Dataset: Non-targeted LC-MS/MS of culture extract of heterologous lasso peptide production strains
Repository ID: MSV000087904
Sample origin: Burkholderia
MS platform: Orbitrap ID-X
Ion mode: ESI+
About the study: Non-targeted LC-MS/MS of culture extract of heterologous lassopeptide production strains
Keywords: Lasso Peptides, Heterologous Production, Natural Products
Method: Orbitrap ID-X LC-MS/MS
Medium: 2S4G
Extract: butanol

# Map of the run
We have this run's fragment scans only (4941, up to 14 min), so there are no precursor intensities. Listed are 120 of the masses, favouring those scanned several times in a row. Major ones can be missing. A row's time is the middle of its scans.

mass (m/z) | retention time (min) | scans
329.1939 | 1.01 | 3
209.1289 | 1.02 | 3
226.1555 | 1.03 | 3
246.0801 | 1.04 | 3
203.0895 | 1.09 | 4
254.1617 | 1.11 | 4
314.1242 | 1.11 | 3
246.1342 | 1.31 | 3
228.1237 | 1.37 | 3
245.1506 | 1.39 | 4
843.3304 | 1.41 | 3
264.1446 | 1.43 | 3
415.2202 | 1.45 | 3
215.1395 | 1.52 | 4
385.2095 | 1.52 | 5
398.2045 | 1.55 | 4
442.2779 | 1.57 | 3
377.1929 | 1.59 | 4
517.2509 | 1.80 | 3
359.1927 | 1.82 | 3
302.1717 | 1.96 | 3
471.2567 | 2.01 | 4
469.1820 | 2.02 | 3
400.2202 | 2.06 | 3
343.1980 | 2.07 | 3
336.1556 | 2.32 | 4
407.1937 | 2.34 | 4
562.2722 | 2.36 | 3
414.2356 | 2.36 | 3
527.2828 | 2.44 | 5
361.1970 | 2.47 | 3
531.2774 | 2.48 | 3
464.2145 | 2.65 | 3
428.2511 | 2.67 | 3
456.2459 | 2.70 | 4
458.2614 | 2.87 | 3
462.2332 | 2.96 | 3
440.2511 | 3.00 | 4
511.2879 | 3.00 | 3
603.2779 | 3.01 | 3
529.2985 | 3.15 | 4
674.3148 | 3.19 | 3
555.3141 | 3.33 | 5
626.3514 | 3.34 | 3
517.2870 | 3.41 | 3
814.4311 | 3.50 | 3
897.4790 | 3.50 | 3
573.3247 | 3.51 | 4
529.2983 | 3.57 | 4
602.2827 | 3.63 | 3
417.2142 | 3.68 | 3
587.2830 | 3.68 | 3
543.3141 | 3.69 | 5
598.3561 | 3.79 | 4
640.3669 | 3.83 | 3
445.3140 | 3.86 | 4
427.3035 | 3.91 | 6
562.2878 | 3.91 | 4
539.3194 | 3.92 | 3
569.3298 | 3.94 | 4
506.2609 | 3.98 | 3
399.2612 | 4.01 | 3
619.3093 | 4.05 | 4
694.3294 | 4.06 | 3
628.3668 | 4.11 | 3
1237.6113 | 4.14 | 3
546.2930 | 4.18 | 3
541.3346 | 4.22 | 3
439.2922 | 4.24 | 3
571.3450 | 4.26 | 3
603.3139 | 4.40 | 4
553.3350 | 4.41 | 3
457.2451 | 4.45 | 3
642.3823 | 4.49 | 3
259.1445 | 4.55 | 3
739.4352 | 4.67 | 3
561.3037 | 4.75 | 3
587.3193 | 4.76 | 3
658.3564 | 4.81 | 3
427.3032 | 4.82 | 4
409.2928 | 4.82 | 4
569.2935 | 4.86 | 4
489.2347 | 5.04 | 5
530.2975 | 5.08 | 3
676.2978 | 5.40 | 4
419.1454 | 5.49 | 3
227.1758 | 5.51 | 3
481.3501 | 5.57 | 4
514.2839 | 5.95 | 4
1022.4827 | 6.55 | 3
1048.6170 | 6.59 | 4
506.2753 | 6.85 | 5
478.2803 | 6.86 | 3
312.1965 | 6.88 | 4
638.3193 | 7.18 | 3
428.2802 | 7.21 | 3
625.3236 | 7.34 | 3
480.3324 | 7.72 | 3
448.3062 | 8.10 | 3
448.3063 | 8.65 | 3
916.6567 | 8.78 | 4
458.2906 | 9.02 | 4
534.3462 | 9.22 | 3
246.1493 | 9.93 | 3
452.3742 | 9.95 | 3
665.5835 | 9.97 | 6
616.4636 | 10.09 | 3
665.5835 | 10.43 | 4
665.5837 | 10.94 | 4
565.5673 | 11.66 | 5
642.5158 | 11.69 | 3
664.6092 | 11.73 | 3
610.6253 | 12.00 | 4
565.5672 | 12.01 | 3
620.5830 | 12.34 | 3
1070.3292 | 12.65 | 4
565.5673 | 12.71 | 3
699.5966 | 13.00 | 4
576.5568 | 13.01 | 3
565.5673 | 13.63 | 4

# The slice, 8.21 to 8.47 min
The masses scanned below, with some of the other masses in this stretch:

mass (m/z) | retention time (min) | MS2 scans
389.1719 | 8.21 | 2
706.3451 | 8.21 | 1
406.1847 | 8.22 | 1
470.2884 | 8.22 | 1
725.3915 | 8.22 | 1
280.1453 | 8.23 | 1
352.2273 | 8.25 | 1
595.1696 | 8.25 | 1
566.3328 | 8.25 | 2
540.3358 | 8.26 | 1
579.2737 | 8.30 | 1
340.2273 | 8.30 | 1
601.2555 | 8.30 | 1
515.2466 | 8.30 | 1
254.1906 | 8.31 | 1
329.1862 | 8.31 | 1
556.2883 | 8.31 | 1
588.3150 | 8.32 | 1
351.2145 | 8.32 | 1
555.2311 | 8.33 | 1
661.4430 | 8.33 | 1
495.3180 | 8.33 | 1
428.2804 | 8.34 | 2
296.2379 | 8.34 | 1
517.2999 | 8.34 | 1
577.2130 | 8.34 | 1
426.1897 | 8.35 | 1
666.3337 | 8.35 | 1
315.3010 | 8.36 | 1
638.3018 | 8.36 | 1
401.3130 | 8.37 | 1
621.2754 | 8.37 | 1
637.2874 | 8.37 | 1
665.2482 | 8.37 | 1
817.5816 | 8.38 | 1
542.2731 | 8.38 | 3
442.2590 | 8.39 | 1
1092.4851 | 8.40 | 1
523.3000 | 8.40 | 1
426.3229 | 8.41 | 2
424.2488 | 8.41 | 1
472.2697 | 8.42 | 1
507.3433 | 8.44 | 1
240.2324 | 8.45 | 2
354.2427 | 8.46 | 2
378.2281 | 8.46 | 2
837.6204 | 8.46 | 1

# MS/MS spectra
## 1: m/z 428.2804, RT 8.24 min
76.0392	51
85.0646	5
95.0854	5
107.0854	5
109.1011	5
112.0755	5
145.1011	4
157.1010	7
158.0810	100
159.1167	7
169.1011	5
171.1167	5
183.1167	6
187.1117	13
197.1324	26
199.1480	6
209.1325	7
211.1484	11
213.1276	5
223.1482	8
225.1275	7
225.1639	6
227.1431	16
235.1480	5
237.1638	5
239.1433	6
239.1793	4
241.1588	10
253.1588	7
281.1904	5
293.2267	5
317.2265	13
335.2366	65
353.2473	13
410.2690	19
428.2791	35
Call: Tentatively 7-oxo-glycodeoxycholate, CC(CCC(=O)NCC(=O)O)C1CCC2C3C(=O)CC4CC(O)CCC4(C)C3CC(O)C12C or a related isomer (C26H41NO6, [M+H-2H2O]+).
Structure candidates for C26H41NO6 [M+H-2H2O]+, most likely first: 7-oxo-glycodeoxycholate, CC(CCC(=O)NCC(=O)O)C1CCC2C3C(=O)CC4CC(O)CCC4(C)C3CC(O)C12C 27%; not listed 73%
Fragment ions: 428.2791 C26H38NO4+ (precursor); 410.2690 C26H36NO3+; 353.2473 C24H33O2+; 335.2366 C24H31O+; 317.2265 C24H29+; 293.2267 C22H29+; 281.1904 C20H25O+; 253.1588 C18H21O+; 241.1588 C17H21O+; 239.1793 C18H23+; 239.1433 C17H19O+; 237.1638 C18H21+; 235.1480 C18H19+; 227.1431 C16H19O+; 225.1639 C17H21+; 225.1275 C16H17O+; 223.1482 C17H19+; 213.1276 C15H17O+; 211.1484 C16H19+; 209.1325 C16H17+; 199.1480 C15H19+; 197.1324 C15H17+; 187.1117 C13H15O+; 183.1167 C14H15+; 171.1167 C13H15+; 169.1011 C13H13+; 159.1167 C12H15+; 158.0810 C7H12NO3+; 157.1010 C12H13+; 145.1011 C11H13+; 112.0755 C6H10NO+; 109.1011 C8H13+; 107.0854 C8H11+; 95.0854 C7H11+; 85.0646 C5H9O+; 76.0392 C2H6NO2+

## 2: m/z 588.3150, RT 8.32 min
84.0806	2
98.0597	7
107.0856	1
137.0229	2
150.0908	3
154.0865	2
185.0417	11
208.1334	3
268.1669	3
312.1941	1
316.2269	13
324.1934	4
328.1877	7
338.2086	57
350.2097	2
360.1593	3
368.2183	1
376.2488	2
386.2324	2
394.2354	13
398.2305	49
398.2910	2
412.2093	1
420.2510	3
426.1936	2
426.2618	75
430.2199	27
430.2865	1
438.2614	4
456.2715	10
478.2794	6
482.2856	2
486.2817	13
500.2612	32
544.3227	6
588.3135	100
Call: C30H47NNaO9+; most likely C30H47NO9 as [M+Na]+. No structure assigned.
Fragment ions: 588.3135 C30H47NNaO9+ (precursor); 500.2612 C26H39NNaO7+; 486.2817 C26H41NNaO6+; 456.2715 C25H39NNaO5+; 438.2614 C25H37NNaO4+; 430.2199 C22H33NNaO6+; 426.2618 C24H37NNaO4+; 420.2510 C25H35NNaO3+; 398.2305 C22H33NNaO4+; 394.2354 C23H33NNaO3+; 338.2086 C20H29NNaO2+; 328.1877 C18H27NNaO3+; 324.1934 C19H27NNaO2+; 316.2269 C20H30NO2+; 268.1669 C16H23NNaO+; 208.1334 C12H18NO2+; 185.0417 C6H10NaO5+; 98.0597 C5H8NO+

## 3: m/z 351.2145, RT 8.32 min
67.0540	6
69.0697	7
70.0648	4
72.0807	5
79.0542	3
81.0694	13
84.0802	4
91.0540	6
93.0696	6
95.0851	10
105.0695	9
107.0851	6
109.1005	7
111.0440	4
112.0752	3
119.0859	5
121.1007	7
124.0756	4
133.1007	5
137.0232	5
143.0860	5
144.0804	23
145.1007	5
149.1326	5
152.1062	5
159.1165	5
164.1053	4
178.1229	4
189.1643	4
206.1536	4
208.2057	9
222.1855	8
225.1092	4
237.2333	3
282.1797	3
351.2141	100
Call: Low-mass fragments fit 159.1165 C12H15+, 149.1326 C11H17+, 145.1007 C11H13+, 144.0804 C10H10N+, 143.0860 C11H11+, 133.1007 C10H13+, 124.0756 C7H10NO+, 121.1007 C9H13+, 119.0859 C9H11+, 111.0440 C6H7O2+, 107.0851 C8H11+, 105.0695 C8H9+, 95.0851 C7H11+, 93.0696 C7H9+, 91.0540 C7H7+, 81.0694 C6H9+, 79.0542 C6H7+, 72.0807 C4H10N+, 70.0648 C4H8N+, 69.0697 C5H9+, 67.0540 C5H7+. Commonly read as 91.0540 (benzyl or tropylium), 70.0648 (proline immonium), though other structures fit. No formula scored well. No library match.

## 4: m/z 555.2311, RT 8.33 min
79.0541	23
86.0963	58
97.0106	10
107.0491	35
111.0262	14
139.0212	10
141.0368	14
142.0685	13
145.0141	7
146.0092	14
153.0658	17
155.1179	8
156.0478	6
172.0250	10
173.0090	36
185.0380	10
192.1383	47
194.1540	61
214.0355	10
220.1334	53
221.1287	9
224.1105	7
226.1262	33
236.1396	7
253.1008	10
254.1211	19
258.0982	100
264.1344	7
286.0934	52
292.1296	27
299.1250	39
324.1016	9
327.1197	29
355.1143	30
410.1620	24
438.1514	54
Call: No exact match. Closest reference: Romidepsin, CCC1=NC(=O)C2CSSCCC=CC(CC(=O)NC(C(C)C)C(=O)N2)OC(=O)C(C(C)C)NC1=O ([M+H]+ 541.2149), shifted by +14.0157 (+CH2). So [M+H]+ of C25H38N4O6S2. Suggests one more CH2 (methylated form or homolog).
Fragment ions: 438.1514 C20H28N3O4S2+; 355.1143 C16H23N2O3S2+; 324.1016 C14H18N3O4S+; 292.1296 C14H18N3O4+; 286.0934 C13H20NO2S2+; 254.1211 C13H20NO2S+; 226.1262 C12H20NOS+; 224.1105 C12H18NOS+; 221.1287 C12H17N2O2+; 220.1334 C13H18NO2+; 194.1540 C12H20NO+; 192.1383 C12H18NO+; 156.0478 C7H10NOS+; 155.1179 C8H15N2O+; 153.0658 C7H9N2O2+; 142.0685 C7H12NS+; 141.0368 C7H9OS+; 139.0212 C7H7OS+; 111.0262 C6H7S+; 107.0491 C7H7O+; 97.0106 C5H5S+; 86.0963 C5H12N+; 79.0541 C6H7+

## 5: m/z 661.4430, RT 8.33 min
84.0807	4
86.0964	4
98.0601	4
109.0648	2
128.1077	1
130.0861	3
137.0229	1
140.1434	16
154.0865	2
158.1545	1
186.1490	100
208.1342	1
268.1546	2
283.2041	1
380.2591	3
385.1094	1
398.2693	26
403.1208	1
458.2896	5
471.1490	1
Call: Candidate ion formulas, none certain: C37H61N2O8+ 0.61. Assuming C37H61N2O8+: assigned product ions: 458.2896 C27H40NO5+, 398.2693 C25H36NO3+, 186.1490 C10H20NO2+, 140.1434 C9H18N+, 84.0807 C5H10N+. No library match.

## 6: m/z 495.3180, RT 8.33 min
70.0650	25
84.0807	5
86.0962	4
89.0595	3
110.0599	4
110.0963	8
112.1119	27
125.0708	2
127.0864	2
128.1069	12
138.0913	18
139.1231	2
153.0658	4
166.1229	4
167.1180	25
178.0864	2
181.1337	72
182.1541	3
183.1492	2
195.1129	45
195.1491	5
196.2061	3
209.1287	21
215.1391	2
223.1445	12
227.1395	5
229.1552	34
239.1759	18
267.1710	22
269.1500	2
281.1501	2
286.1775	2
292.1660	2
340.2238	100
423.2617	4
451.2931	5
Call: Best ion formula, uncertain: C25H43N4O6+. Another ion of the same compound would help confirm this.
Fragment ions: 340.2238 C17H30N3O4+; 267.1710 C14H23N2O3+; 239.1759 C13H23N2O2+; 229.1552 C11H21N2O3+; 227.1395 C11H19N2O3+; 223.1445 C12H19N2O2+; 209.1287 C11H17N2O2+; 195.1491 C11H19N2O+; 195.1129 C10H15N2O2+; 181.1337 C10H17N2O+; 167.1180 C9H15N2O+; 153.0658 C7H9N2O2+; 138.0913 C8H12NO+; 128.1069 C7H14NO+; 112.1119 C7H14N+; 110.0963 C7H12N+; 110.0599 C6H8NO+; 86.0962 C5H12N+; 84.0807 C5H10N+; 70.0650 C4H8N+

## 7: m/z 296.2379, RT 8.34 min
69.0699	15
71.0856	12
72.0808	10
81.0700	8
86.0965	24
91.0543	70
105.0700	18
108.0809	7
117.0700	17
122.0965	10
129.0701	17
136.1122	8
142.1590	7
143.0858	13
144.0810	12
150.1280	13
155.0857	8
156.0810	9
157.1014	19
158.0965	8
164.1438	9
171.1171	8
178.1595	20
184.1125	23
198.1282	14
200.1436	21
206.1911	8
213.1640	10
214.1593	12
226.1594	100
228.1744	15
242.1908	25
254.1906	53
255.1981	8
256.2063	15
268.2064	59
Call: Best ion formula, uncertain: C21H30N+.
Fragment ions: 268.2064 C19H26N+; 256.2063 C18H26N+; 254.1906 C18H24N+; 242.1908 C17H24N+; 228.1744 C16H22N+; 226.1594 C16H20N+; 214.1593 C15H20N+; 213.1640 C16H21+; 206.1911 C14H24N+; 200.1436 C14H18N+; 198.1282 C14H16N+; 184.1125 C13H14N+; 178.1595 C12H20N+; 171.1171 C13H15+; 164.1438 C11H18N+; 158.0965 C11H12N+; 157.1014 C12H13+; 156.0810 C11H10N+; 155.0857 C12H11+; 150.1280 C10H16N+; 144.0810 C10H10N+; 143.0858 C11H11+; 142.1590 C9H20N+; 136.1122 C9H14N+; 129.0701 C10H9+; 122.0965 C8H12N+; 117.0700 C9H9+; 108.0809 C7H10N+; 105.0700 C8H9+; 91.0543 C7H7+; 86.0965 C5H12N+; 81.0700 C6H9+; 72.0808 C4H10N+; 71.0856 C5H11+; 69.0699 C5H9+

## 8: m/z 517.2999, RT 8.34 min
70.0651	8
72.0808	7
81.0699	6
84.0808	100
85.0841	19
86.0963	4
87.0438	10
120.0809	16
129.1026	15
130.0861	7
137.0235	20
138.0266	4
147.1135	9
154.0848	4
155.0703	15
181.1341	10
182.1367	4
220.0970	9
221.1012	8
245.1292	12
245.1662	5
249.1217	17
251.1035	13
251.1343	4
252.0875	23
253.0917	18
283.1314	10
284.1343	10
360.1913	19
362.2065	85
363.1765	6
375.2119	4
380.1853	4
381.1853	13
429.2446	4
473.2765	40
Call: C25H42N4NaO6+; most likely C25H42N4O6 as [M+Na]+. No structure assigned. A better scan would help confirm this.
Fragment ions: 360.1913 C19H26N3O4+; 283.1314 C16H20NaO3+; 253.0917 C8H14N4NaO4+; 252.0875 C12H14NO5+; 249.1217 C11H18N2NaO3+; 245.1292 C14H17N2O2+; 220.0970 C12H14NO3+; 181.1341 C10H17N2O+; 155.0703 C8H11O3+; 147.1135 C6H15N2O2+; 137.0235 C7H5O3+; 130.0861 C6H12NO2+; 129.1026 C6H13N2O+; 120.0809 C8H10N+; 87.0438 C4H7O2+; 86.0963 C5H12N+; 84.0808 C5H10N+; 81.0699 C6H9+; 72.0808 C4H10N+; 70.0651 C4H8N+

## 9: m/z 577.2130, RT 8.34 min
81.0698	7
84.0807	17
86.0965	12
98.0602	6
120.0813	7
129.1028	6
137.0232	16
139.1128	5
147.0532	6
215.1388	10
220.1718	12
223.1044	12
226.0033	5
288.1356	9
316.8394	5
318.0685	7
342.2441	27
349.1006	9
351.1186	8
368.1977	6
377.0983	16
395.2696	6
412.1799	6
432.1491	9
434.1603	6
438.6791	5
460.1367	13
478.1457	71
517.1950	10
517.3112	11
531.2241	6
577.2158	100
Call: Elutes with scan 4, and together they fit one molecule, C25H38N4O6S2, as [M+H]+ there and [M+Na]+ here. That would make the ion C25H38N4NaO6S2+.
Fragment ions: 577.2158 C25H38N4NaO6S2+ (precursor); 531.2241 C24H36N4NaO6S+; 517.1950 C25H33N4O4S2+; 460.1367 C22H26N3O4S2+; 434.1603 C20H29NNaO6S+; 412.1799 C20H30NO6S+; 377.0983 C18H21N2O3S2+; 342.2441 C22H32NO2+; 215.1388 C10H19N2O3+; 147.0532 C6H8N2NaO+; 139.1128 C9H15O+; 137.0232 C7H5O3+; 129.1028 C6H13N2O+; 120.0813 C8H10N+; 98.0602 C5H8NO+; 86.0965 C5H12N+; 84.0807 C5H10N+; 81.0698 C6H9+

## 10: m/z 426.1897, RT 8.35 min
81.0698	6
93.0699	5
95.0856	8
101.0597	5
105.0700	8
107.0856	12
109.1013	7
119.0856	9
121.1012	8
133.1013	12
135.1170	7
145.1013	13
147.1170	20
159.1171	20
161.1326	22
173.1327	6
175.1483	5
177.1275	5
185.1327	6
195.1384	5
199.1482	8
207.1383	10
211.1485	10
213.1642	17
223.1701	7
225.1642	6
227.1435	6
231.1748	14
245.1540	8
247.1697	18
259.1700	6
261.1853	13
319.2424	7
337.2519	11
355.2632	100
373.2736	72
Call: Low-mass fragments fit 173.1327 C13H17+, 161.1326 C12H17+, 159.1171 C12H15+, 147.1170 C11H15+, 145.1013 C11H13+, 135.1170 C10H15+, 133.1013 C10H13+, 121.1012 C9H13+, 119.0856 C9H11+, 109.1013 C8H13+, 107.0856 C8H11+, 105.0700 C8H9+, 95.0856 C7H11+, 93.0699 C7H9+, 81.0698 C6H9+. No formula scored well. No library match.

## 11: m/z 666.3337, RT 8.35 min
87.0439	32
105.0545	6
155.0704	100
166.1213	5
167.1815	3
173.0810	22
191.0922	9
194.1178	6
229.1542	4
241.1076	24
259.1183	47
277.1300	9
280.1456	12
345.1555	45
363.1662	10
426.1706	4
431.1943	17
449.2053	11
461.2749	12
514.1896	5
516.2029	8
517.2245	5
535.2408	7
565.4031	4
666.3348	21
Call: C30H52NO15+; most likely C30H48O15 as [M+NH4]+. No structure assigned.
Structure candidates for C30H48O15 [M+NH4]+, most likely first: CCOC(=O)CC(C)OC(=O)CC(C)OC(=O)CC(C)OC(=O)CC(C)OC(=O)CC(C)OC(=O)CC(C)OC(=O)CC(C)O (in silico) 14%; not listed 86%
Fragment ions: 666.3348 C30H52NO15+ (precursor); 461.2749 C23H41O9+; 363.1662 C16H27O9+; 345.1555 C16H25O8+; 280.1456 C19H20O2+•; 259.1183 C12H19O6+; 241.1076 C12H17O5+; 194.1178 C11H16NO2+; 191.0922 C8H15O5+; 173.0810 C8H13O4+; 155.0704 C8H11O3+; 105.0545 C4H9O3+; 87.0439 C4H7O2+

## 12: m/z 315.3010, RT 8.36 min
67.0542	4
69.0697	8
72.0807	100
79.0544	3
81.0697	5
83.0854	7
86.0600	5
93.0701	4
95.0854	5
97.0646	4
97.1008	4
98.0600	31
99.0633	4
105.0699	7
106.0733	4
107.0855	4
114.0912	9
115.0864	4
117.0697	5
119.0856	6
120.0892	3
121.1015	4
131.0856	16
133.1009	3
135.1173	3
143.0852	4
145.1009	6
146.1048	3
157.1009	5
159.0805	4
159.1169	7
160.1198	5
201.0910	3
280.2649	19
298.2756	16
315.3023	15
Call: C18H39N2O2+; most likely C18H38N2O2 as [M+H]+. No structure assigned.
Fragment ions: 315.3023 C18H39N2O2+ (precursor); 159.1169 C12H15+; 145.1009 C11H13+; 131.0856 C10H11+; 121.1015 C9H13+; 119.0856 C9H11+; 117.0697 C9H9+; 114.0912 C6H12NO+; 105.0699 C8H9+; 98.0600 C5H8NO+; 95.0854 C7H11+; 86.0600 C4H8NO+; 83.0854 C6H11+; 81.0697 C6H9+; 72.0807 C4H10N+; 69.0697 C5H9+

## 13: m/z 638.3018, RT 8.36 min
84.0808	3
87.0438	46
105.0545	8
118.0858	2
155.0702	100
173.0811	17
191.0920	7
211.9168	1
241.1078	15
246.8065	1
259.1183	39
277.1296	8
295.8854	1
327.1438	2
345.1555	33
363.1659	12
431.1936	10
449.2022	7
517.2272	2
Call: [M+NH4]+ of C28H44O15, probably CC(O)CC(=O)OC(C)CC(=O)OC(C)CC(=O)OC(C)CC(=O)OC(C)CC(=O)OC(C)CC(=O)OC(C)CC(=O)O.
Structure candidates for C28H44O15 [M+NH4]+, most likely first: CC(O)CC(=O)OC(C)CC(=O)OC(C)CC(=O)OC(C)CC(=O)OC(C)CC(=O)OC(C)CC(=O)OC(C)CC(=O)O 75%; not listed 25%
Fragment ions: 449.2022 C20H33O11+; 363.1659 C16H27O9+; 345.1555 C16H25O8+; 259.1183 C12H19O6+; 241.1078 C12H17O5+; 191.0920 C8H15O5+; 173.0811 C8H13O4+; 155.0702 C8H11O3+; 105.0545 C4H9O3+; 87.0438 C4H7O2+

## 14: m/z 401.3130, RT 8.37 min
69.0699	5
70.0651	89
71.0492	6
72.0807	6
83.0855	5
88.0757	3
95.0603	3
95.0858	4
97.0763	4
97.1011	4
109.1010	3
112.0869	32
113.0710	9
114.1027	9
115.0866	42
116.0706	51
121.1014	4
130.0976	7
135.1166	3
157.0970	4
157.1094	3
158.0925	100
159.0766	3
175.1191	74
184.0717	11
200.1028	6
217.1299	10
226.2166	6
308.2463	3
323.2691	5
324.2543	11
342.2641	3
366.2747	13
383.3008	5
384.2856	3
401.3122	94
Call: [M+H]+ of 3-hydroxytetradecanoyl arginine (C20H40N4O4); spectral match. CCCCCCCCCCCC(O)CC(=O)NC(CCCNC(=N)N)C(=O)O Chain isomers are possible.
Fragment ions: 401.3122 C20H41N4O4+ (precursor); 384.2856 C20H38N3O4+; 383.3008 C20H39N4O3+; 366.2747 C20H36N3O3+; 342.2641 C19H36NO4+; 324.2543 C19H34NO3+; 323.2691 C19H35N2O2+; 226.2166 C14H28NO+; 217.1299 C8H17N4O3+; 200.1028 C8H14N3O3+; 184.0717 C7H10N3O3+; 175.1191 C6H15N4O2+; 159.0766 C6H11N2O3+; 158.0925 C6H12N3O2+; 157.1094 C6H13N4O+; 157.0970 C7H13N2O2+; 130.0976 C5H12N3O+; 116.0706 C5H10NO2+; 115.0866 C5H11N2O+; 114.1027 C5H12N3+; 113.0710 C5H9N2O+; 112.0869 C5H10N3+; 97.1011 C7H13+; 95.0858 C7H11+; 88.0757 C4H10NO+; 83.0855 C6H11+; 72.0807 C4H10N+; 71.0492 C4H7O+; 70.0651 C4H8N+; 69.0699 C5H9+

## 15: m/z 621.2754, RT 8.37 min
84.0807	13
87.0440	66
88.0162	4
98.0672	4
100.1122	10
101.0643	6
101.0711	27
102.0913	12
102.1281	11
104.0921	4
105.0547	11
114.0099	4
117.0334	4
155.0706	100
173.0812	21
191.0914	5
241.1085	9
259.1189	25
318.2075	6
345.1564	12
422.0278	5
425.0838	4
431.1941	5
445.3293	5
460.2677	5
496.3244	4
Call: Appears at about the same time as scan 13, and together they fit one molecule, C28H44O15, as [M+NH4]+ there and [M+H]+ here. Without that clue: Low-mass fragments fit 173.0812 C8H13O4+, 155.0706 C8H11O3+, 105.0547 C4H9O3+, 102.1281 C6H16N+, 102.0913 C5H12NO+, 101.0711 C4H9N2O+, 100.1122 C6H14N+, 87.0440 C4H7O2+, 84.0807 C5H10N+. Candidate ion formulas, none certain: C33H41N4O6S+ 0.12. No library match.

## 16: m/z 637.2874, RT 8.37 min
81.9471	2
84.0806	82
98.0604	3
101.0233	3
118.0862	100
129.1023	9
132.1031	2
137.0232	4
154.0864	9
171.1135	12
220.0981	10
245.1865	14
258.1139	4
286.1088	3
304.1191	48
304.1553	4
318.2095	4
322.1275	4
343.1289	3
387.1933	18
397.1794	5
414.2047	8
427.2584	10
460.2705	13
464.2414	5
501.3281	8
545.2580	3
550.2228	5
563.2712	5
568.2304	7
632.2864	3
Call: Low-mass fragments fit 171.1135 C8H15N2O2+, 154.0864 C8H12NO2+, 129.1023 C6H13N2O+, 118.0862 C5H12NO2+, 84.0806 C5H10N+. Commonly read as 84.0806 (lysine or pipecolate immonium), though other structures fit. No formula scored well. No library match.

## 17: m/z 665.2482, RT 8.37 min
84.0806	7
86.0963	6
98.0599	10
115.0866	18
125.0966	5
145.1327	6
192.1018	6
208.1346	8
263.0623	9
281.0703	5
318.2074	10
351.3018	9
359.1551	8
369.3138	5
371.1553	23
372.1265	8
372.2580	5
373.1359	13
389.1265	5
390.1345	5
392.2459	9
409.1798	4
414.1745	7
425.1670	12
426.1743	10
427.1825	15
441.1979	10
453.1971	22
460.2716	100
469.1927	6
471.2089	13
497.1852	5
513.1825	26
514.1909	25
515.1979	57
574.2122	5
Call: Low-mass fragments fit 115.0866 C5H11N2O+, 98.0599 C5H8NO+, 86.0963 C5H12N+, 84.0806 C5H10N+. No formula scored well. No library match.

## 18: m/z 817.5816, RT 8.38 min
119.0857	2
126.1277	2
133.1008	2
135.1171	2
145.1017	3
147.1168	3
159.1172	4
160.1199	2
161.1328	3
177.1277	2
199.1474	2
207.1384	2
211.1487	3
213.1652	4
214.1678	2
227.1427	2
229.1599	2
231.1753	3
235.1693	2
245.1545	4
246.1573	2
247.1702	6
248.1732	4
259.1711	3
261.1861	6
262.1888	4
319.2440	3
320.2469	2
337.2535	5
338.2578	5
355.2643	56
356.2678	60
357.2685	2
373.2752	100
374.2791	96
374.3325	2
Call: Composition C48H81O10+; not identified further.

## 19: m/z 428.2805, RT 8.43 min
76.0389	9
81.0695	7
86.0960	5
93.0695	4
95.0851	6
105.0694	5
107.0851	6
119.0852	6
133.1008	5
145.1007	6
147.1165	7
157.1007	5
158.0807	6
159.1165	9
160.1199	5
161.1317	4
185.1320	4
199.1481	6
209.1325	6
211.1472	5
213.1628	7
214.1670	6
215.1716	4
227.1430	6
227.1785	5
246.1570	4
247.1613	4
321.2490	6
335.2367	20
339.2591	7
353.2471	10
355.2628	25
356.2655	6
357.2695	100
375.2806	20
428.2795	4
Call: Best ion formula, uncertain: C26H38NO4+. A better scan would help confirm this.

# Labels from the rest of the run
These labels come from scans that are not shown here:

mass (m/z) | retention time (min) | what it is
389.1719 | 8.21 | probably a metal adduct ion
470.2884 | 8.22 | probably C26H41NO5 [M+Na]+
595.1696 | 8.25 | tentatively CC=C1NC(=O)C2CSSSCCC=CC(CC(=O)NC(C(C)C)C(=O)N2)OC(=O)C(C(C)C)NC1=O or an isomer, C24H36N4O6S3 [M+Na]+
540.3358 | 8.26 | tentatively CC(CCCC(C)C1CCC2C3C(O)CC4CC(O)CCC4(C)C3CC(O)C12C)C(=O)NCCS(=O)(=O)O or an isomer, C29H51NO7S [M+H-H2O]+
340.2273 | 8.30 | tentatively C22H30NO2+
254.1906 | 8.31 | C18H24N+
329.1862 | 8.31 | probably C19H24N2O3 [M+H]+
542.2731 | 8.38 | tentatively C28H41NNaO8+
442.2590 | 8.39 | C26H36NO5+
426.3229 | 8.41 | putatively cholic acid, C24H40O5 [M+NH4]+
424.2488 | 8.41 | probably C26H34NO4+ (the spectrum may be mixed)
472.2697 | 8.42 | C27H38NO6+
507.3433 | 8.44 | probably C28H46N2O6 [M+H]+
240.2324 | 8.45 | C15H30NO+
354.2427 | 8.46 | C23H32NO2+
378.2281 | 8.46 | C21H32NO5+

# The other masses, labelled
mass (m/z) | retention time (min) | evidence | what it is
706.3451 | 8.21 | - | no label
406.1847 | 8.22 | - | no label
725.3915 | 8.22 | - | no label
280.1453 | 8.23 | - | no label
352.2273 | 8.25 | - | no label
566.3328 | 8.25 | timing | probably [M+H]+ of the molecule that gives 588.3150 (C30H47NO9)
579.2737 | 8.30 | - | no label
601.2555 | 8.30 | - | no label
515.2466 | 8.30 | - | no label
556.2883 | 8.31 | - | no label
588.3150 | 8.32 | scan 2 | probably C30H47NO9 [M+Na]+
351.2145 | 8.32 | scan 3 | no label
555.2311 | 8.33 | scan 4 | probably C25H38N4O6S2 [M+H]+
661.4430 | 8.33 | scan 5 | no label
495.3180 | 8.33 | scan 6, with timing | probably [M+H]+ of the molecule that gives 517.2999 (C25H42N4O6)
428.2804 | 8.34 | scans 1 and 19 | tentatively 7-oxo-glycodeoxycholate or an isomer, C26H41NO6 [M+H-2H2O]+
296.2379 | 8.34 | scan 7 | tentatively C21H30N+
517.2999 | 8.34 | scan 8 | probably C25H42N4O6 [M+Na]+
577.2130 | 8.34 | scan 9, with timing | probably [M+Na]+ of the molecule that gives 555.2311 (C25H38N4O6S2)
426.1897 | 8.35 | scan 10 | no label
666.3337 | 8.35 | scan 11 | probably C30H48O15 [M+NH4]+
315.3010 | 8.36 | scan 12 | probably C18H38N2O2 [M+H]+
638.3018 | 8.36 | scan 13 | likely CC(O)CC(=O)OC(C)CC(=O)OC(C)CC(=O)OC(C)CC(=O)OC(C)CC(=O)OC(C)CC(=O)OC(C)CC(=O)O, C28H44O15 [M+NH4]+, usually a lab contaminant
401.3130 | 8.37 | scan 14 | putatively 3-hydroxytetradecanoyl arginine or an isomer, C20H40N4O4 [M+H]+
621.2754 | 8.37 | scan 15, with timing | probably [M+H]+ of the molecule that gives 638.3018 (C28H44O15), usually a lab contaminant
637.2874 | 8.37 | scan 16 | no label
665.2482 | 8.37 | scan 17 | no label
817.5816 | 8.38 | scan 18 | probably C48H81O10+
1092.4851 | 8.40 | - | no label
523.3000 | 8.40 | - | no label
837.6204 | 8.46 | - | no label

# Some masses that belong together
- At 8.32 min, 2 masses probably come from one molecule, C30H47NO9: 588.3150 [M+Na]+ and 566.3328 [M+H]+.
- At 8.33 min, 2 masses probably come from one molecule, C25H38N4O6S2: 555.2311 [M+H]+ and 577.2130 [M+Na]+.
- At 8.34 min, 2 masses probably come from one molecule, C25H42N4O6: 517.2999 [M+Na]+ and 495.3180 [M+H]+.
- At 8.36 min, 2 masses probably come from one molecule, likely CC(O)CC(=O)OC(C)CC(=O)OC(C)CC(=O)OC(C)CC(=O)OC(C)CC(=O)OC(C)CC(=O)OC(C)CC(=O)O (C28H44O15), usually a lab contaminant: 638.3018 [M+NH4]+ and 621.2754 [M+H]+.